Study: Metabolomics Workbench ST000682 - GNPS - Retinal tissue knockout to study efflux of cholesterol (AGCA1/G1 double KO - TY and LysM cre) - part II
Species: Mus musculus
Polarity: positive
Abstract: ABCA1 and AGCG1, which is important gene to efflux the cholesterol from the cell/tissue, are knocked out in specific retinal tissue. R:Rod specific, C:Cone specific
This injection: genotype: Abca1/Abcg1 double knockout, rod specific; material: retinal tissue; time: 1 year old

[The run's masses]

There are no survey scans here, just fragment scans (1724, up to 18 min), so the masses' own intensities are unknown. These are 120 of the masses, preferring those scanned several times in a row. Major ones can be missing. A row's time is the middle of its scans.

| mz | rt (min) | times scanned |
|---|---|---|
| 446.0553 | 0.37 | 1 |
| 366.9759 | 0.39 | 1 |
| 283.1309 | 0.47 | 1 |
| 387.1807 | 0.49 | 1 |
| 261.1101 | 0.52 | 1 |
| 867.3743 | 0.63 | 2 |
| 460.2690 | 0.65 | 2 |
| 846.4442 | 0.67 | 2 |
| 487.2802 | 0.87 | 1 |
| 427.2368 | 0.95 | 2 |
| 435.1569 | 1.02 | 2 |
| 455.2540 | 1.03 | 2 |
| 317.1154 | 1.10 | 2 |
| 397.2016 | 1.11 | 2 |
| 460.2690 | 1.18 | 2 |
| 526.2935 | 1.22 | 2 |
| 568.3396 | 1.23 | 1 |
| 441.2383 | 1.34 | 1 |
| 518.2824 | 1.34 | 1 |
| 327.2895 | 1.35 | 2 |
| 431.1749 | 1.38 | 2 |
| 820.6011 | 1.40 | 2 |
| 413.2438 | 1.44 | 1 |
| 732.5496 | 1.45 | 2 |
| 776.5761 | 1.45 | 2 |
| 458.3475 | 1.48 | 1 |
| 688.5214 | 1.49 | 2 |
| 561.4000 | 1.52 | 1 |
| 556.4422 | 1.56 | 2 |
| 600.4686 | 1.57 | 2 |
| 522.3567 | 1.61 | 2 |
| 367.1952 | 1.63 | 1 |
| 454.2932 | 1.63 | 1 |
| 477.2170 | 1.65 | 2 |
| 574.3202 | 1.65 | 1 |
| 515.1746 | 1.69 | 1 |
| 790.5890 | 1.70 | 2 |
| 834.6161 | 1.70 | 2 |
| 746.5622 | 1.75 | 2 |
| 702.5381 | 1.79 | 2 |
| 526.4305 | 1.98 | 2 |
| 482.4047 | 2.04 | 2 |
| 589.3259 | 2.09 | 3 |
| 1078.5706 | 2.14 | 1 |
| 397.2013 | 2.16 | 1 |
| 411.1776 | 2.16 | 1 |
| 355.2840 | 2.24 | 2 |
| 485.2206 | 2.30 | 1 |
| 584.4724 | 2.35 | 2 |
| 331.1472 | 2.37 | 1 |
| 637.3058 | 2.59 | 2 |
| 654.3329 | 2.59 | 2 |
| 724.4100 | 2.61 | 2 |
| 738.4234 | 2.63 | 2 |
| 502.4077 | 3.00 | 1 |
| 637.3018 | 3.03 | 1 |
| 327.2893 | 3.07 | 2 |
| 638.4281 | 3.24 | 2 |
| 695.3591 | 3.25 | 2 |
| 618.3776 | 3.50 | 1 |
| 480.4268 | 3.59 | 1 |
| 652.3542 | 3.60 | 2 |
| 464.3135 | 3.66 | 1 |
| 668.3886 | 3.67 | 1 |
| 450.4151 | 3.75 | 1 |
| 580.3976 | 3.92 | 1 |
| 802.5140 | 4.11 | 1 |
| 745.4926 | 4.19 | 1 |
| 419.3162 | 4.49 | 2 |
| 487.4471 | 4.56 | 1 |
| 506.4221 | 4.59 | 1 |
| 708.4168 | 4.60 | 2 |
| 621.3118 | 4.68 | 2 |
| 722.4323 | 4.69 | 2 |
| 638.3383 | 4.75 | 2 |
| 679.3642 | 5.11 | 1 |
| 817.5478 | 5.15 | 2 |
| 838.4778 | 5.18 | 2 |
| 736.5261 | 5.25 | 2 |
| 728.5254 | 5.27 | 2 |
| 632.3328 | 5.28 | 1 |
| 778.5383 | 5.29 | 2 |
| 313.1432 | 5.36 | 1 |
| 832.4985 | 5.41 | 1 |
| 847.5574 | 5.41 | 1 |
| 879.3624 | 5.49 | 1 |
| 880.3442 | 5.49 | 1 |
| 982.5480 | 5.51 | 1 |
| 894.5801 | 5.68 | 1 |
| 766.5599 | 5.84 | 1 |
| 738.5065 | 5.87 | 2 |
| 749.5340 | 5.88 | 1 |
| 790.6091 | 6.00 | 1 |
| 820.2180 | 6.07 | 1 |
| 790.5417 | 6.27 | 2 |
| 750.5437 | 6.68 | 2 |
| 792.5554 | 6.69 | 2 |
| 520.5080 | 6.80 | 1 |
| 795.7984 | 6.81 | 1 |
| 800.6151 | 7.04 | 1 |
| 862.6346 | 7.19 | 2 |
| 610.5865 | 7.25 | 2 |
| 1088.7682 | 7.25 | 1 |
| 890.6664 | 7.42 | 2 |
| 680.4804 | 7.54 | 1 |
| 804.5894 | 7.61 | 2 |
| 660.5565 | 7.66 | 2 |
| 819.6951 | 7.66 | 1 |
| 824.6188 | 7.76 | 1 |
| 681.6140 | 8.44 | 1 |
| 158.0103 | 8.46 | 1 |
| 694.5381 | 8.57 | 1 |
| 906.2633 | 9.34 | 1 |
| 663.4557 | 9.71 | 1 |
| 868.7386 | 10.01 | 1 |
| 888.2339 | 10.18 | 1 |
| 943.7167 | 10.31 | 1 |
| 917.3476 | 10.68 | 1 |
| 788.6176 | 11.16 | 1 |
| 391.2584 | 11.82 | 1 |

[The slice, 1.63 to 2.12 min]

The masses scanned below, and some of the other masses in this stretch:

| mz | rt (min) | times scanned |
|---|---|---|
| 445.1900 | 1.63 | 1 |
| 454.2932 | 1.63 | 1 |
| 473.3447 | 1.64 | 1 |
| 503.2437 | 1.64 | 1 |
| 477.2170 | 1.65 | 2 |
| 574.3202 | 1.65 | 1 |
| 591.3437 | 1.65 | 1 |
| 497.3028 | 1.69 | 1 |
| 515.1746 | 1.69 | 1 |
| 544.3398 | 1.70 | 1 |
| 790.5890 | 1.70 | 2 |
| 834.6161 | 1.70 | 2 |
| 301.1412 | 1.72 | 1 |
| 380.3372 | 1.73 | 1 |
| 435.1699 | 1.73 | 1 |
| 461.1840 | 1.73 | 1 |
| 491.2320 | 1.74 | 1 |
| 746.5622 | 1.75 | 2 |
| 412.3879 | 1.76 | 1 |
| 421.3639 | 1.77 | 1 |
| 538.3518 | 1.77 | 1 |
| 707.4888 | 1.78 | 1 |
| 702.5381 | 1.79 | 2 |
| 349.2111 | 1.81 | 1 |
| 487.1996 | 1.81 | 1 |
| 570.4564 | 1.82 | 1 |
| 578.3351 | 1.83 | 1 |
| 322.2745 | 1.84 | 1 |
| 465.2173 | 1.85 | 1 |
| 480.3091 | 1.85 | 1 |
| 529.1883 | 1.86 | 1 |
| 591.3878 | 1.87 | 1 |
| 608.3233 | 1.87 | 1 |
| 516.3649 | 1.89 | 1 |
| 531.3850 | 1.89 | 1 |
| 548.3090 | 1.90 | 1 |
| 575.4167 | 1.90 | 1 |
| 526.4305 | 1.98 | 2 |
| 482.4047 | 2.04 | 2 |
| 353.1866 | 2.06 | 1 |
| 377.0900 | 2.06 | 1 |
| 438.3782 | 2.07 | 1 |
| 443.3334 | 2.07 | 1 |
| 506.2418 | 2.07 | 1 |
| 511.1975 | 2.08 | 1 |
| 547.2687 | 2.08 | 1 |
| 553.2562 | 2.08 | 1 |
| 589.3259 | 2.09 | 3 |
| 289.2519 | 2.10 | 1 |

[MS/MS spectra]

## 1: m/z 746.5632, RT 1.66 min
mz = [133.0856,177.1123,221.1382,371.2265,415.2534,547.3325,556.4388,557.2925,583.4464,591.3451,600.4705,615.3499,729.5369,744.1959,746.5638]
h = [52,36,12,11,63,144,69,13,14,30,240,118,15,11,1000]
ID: Likely formula C37H76O13 ([M+NH4]+, ion C37H80NO13+).

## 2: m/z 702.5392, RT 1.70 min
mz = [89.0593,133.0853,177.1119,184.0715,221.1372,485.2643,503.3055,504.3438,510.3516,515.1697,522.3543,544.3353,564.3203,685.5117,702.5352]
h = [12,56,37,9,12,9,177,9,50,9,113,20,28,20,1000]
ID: Tentative composition C35H76NO12+.
Chance of each structure for C35H72O12 [M+NH4]+:
CCCCCCCCCCCCCOCCOCCOCCOCCOCCOCCOCCOCCOCCOCCOCCO: 0.17
CCCCCCCCCCCC(C)OCCOCCOCCOCCOCCOCCOCCOCCOCCOCCOCCO (in silico): 0.06
none of these: 0.77
Annotated peaks:
89.0593 = C4H9O2+
133.0853 = C6H13O3+
177.1119 = C8H17O4+
221.1372 = C10H21O5+
503.3055 = C22H47O12+
685.5117 = C35H73O12+
702.5352 = C35H76NO12+ precursor

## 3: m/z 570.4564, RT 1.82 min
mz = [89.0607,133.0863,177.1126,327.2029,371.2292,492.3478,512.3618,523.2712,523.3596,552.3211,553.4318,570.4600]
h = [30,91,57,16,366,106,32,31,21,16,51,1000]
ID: Likely formula C29H60O9 ([M+NH4]+, ion C29H64NO9+).
Chance of each structure for C29H60O9 [M+NH4]+:
CCCCCCCCCCCC(C)OCCOCCOCCOCCOCCOCCOCCOCCO: 0.23
CCCCCCCCCCCCCOCCOCCOCCOCCOCCOCCOCCOCCO: 0.06
CCCCCCC(CCCCCC)OCCOCCOCCOCCOCCOCCOCCOCCO (in silico): 0.03
none of these: 0.68
Annotated peaks:
89.0607 = C4H9O2+
133.0863 = C6H13O3+
177.1126 = C8H17O4+
327.2029 = C14H31O8+
371.2292 = C16H35O9+
553.4318 = C29H61O9+
570.4600 = C29H64NO9+ precursor

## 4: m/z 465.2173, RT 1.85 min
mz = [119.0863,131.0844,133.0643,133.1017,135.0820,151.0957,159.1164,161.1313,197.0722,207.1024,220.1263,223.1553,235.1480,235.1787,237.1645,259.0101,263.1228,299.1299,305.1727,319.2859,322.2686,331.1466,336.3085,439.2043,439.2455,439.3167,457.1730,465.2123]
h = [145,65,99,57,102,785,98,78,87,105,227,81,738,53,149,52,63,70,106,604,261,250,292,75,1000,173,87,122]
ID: By mass alone: 159.1164 C12H15+, 133.1017 C10H13+, 119.0863 C9H11+. Formula: undetermined. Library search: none.

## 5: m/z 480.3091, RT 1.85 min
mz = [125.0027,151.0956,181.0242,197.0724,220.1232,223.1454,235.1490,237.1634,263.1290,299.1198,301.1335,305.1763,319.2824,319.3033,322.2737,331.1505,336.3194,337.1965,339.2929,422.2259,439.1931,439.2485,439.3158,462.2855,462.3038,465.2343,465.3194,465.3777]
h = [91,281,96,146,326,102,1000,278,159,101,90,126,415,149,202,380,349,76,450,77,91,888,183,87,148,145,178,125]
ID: Level 3: LPE 18:1 | C23H46NO7P | [M+H]+. The chain is known only by its carbons and double bonds.
Annotated peaks:
151.0956 = C6H15O4+
223.1454 = C10H24O3P+
235.1490 = C18H19+
237.1634 = C18H21+
263.1290 = C15H19O4+
319.2824 = C18H39O4+
322.2737 = C20H36NO2+

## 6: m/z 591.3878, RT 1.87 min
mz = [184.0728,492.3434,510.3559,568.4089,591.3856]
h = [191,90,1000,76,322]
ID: Elutes with scan 3, and together they fit one molecule, C29H60O9, as [M+NH4]+ there and [M+K]+ here. That would make the ion C29H60KO9+.

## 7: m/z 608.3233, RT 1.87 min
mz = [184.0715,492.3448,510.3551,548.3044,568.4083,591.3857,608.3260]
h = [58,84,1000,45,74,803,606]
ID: Tentative composition C30H51NNaO8S+.
Annotated peaks:
510.3551 = C30H49NNaO4+
608.3260 = C30H51NNaO8S+ precursor

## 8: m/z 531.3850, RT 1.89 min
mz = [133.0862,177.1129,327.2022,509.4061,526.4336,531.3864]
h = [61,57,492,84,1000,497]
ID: The ion is C27H56NaO8+. This ion alone may not settle the call. Some main peaks are unassigned, so the spectrum may be mixed.

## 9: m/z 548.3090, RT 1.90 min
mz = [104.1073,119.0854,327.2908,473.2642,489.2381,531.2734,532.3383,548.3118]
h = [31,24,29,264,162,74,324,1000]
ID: By mass alone: 119.0854 C9H11+, 104.1073 C5H14NO+. Formula: undetermined. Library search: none.

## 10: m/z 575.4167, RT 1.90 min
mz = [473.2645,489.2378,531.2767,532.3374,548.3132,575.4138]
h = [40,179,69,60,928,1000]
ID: Tentative composition C29H60NaO9+. This ion alone may not settle the call. Some main peaks are unassigned, so the spectrum may be mixed.

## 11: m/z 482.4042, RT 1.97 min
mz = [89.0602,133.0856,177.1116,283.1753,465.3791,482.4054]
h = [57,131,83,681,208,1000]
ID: Likely formula C25H52O7 ([M+NH4]+, ion C25H56NO7+).
Chance of each structure for C25H52O7 [M+NH4]+:
CCCCCCCCCCCCCOCCOCCOCCOCCOCCOCCO: 0.22
CCCCCCCCCCCC(C)OCCOCCOCCOCCOCCOCCO (in silico): 0.10
none of these: 0.68
Annotated peaks:
283.1753 = C12H27O7+
465.3791 = C25H53O7+
482.4054 = C25H56NO7+ precursor

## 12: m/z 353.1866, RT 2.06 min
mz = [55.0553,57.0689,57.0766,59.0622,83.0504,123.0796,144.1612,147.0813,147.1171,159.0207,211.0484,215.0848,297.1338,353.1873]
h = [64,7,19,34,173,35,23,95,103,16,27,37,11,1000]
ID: By mass alone: 147.1171 C11H15+, 55.0553 C4H7+. Formula: undetermined. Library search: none.

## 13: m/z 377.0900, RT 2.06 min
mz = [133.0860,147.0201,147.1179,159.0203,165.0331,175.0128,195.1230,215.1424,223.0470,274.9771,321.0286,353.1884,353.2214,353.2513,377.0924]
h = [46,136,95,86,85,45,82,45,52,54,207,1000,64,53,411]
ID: Losses from the precursor: C4H8 to 321.0286. By mass alone: 147.1179 C11H15+. Formula: undetermined. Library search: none.

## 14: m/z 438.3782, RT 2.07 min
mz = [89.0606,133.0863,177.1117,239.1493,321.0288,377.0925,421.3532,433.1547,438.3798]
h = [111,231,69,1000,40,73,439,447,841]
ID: Likely formula C23H48O6 ([M+NH4]+, ion C23H52NO6+).
Chance of each structure for C23H48O6 [M+NH4]+:
2-[2-[2-[2-(2-tridecoxyethoxy)ethoxy]ethoxy]ethoxy]ethanol, CCCCCCCCCCCCCOCCOCCOCCOCCOCCO: 0.16
CCCCCCCCCCCC(C)OCCOCCOCCOCCOCCO (in silico): 0.06
none of these: 0.78
Annotated peaks:
239.1493 = C10H23O6+
421.3532 = C23H49O6+
438.3798 = C23H52NO6+ precursor

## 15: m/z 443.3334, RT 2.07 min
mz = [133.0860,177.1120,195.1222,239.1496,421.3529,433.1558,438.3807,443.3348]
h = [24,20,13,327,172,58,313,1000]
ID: Elutes with scan 14, and the two masses fit one molecule, C23H48O6, as [M+NH4]+ there and [M+Na]+ here. So this ion is probably C23H48NaO6+.

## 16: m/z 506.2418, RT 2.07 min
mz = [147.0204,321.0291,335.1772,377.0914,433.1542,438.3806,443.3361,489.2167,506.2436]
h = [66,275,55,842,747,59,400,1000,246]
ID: Likely formula C23H38O7P2 ([M+NH4]+, ion C23H42NO7P2+).
Chance of each structure for C23H38O7P2 [M+NH4]+:
CC(C)(C)c1cc(C(C)(C)C)c(OP2OCC3(CO2)COP(=O)(O)OC3)c(C(C)(C)C)c1 (in silico): 0.18
none of these: 0.82
Annotated peaks:
147.0204 = C5H8O3P+
321.0291 = C11H15O7P2+
377.0914 = C15H23O7P2+
433.1542 = C19H31O7P2+
489.2167 = C23H39O7P2+
506.2436 = C23H42NO7P2+ precursor

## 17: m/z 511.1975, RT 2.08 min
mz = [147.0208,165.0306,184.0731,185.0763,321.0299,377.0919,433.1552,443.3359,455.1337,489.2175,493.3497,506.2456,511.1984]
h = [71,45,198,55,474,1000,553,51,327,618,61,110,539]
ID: Elutes with scan 16, and the two masses fit one molecule, C23H38O7P2, as [M+NH4]+ there and [M+Na]+ here. That would make the ion C23H38NaO7P2+.
Annotated peaks:
321.0299 = C11H15O7P2+
377.0919 = C15H23O7P2+
433.1552 = C19H31O7P2+
455.1337 = C19H30NaO7P2+
511.1984 = C23H38NaO7P2+ precursor

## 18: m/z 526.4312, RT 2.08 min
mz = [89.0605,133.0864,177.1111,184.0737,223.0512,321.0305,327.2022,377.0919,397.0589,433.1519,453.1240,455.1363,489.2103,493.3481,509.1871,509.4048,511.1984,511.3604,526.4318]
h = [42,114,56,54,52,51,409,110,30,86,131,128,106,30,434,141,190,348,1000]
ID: Likely formula C27H56O8 ([M+NH4]+, ion C27H60NO8+).

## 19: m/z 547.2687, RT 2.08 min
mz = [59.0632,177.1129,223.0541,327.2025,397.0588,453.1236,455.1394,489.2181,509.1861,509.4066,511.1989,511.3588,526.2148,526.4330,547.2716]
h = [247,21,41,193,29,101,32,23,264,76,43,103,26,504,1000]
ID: Tentative composition C25H45N2O7P2+. This ion alone may not settle the call. Some main peaks are unassigned, so the spectrum may be mixed.

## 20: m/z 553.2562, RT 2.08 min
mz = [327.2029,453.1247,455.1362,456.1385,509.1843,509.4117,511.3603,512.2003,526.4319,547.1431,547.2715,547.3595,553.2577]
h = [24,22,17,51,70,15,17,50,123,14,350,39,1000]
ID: Tentative composition C33H38NaO6+. This ion alone may not settle the call.

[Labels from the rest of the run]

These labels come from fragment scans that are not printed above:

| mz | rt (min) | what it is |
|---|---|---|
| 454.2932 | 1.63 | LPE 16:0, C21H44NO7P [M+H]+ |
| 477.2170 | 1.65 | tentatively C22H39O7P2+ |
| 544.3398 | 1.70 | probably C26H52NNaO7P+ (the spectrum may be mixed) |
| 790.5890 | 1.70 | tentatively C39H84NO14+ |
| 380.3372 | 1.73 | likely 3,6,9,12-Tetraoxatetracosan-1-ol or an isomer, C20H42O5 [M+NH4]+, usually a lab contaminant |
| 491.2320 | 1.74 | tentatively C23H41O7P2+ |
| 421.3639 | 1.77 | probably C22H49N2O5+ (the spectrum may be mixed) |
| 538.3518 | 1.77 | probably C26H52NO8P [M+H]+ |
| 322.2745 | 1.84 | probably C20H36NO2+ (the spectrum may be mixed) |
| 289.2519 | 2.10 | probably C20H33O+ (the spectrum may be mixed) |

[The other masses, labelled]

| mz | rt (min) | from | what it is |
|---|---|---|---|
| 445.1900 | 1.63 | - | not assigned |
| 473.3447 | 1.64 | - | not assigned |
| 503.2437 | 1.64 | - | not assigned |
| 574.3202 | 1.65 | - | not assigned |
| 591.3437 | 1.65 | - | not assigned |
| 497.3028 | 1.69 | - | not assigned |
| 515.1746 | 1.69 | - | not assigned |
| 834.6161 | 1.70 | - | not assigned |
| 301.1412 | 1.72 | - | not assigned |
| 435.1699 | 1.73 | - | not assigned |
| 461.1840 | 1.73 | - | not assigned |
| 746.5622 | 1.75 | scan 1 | probably C37H76O13 [M+NH4]+ |
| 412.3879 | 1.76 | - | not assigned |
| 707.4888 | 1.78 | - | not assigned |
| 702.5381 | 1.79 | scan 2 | tentatively C35H76NO12+ |
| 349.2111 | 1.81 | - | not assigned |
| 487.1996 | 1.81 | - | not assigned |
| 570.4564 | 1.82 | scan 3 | probably C29H60O9 [M+NH4]+, in a PEG-type series, so probably a contaminant |
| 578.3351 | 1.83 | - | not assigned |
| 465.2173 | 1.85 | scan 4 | not assigned |
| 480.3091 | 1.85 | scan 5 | LPE 18:1, C23H46NO7P [M+H]+ |
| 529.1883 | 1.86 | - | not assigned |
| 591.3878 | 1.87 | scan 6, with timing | probably [M+K]+ of the molecule that gives 570.4564 (C29H60O9), in a PEG-type series, so probably a contaminant |
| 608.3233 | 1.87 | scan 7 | tentatively C30H51NNaO8S+ |
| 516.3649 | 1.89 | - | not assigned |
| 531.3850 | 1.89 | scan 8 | probably C27H56NaO8+ (the spectrum may be mixed) |
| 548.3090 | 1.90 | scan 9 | not assigned |
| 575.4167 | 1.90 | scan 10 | tentatively C29H60NaO9+ (the spectrum may be mixed) |
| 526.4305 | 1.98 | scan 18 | probably C27H56O8 [M+NH4]+, in a PEG-type series, so probably a contaminant |
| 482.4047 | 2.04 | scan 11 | probably C25H52O7 [M+NH4]+, in a PEG-type series, so probably a contaminant |
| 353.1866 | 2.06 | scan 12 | not assigned |
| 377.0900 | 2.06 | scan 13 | not assigned |
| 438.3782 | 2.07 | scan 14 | probably C23H48O6 [M+NH4]+, in a PEG-type series, so probably a contaminant |
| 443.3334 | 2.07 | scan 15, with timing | probably [M+Na]+ of the molecule that gives 438.3782 (C23H48O6), in a PEG-type series, so probably a contaminant |
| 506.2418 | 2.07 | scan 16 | probably C23H38O7P2 [M+NH4]+ |
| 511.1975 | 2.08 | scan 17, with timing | probably [M+Na]+ of the molecule that gives 506.2418 (C23H38O7P2) |
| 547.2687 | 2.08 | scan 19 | tentatively C25H45N2O7P2+ (the spectrum may be mixed) |
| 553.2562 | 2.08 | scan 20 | tentatively C33H38NaO6+ |
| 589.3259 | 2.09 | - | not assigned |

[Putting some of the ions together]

- At 1.82 min, 2 masses probably come from one molecule, C29H60O9, in a PEG-type series, so probably a contaminant: 570.4564 [M+NH4]+ and 591.3878 [M+K]+.
- At 2.07 min, 2 masses probably come from one molecule, C23H48O6, in a PEG-type series, so probably a contaminant: 438.3782 [M+NH4]+ and 443.3334 [M+Na]+.
- At 2.07 min, 2 masses probably come from one molecule, C23H38O7P2: 506.2418 [M+NH4]+ and 511.1975 [M+Na]+.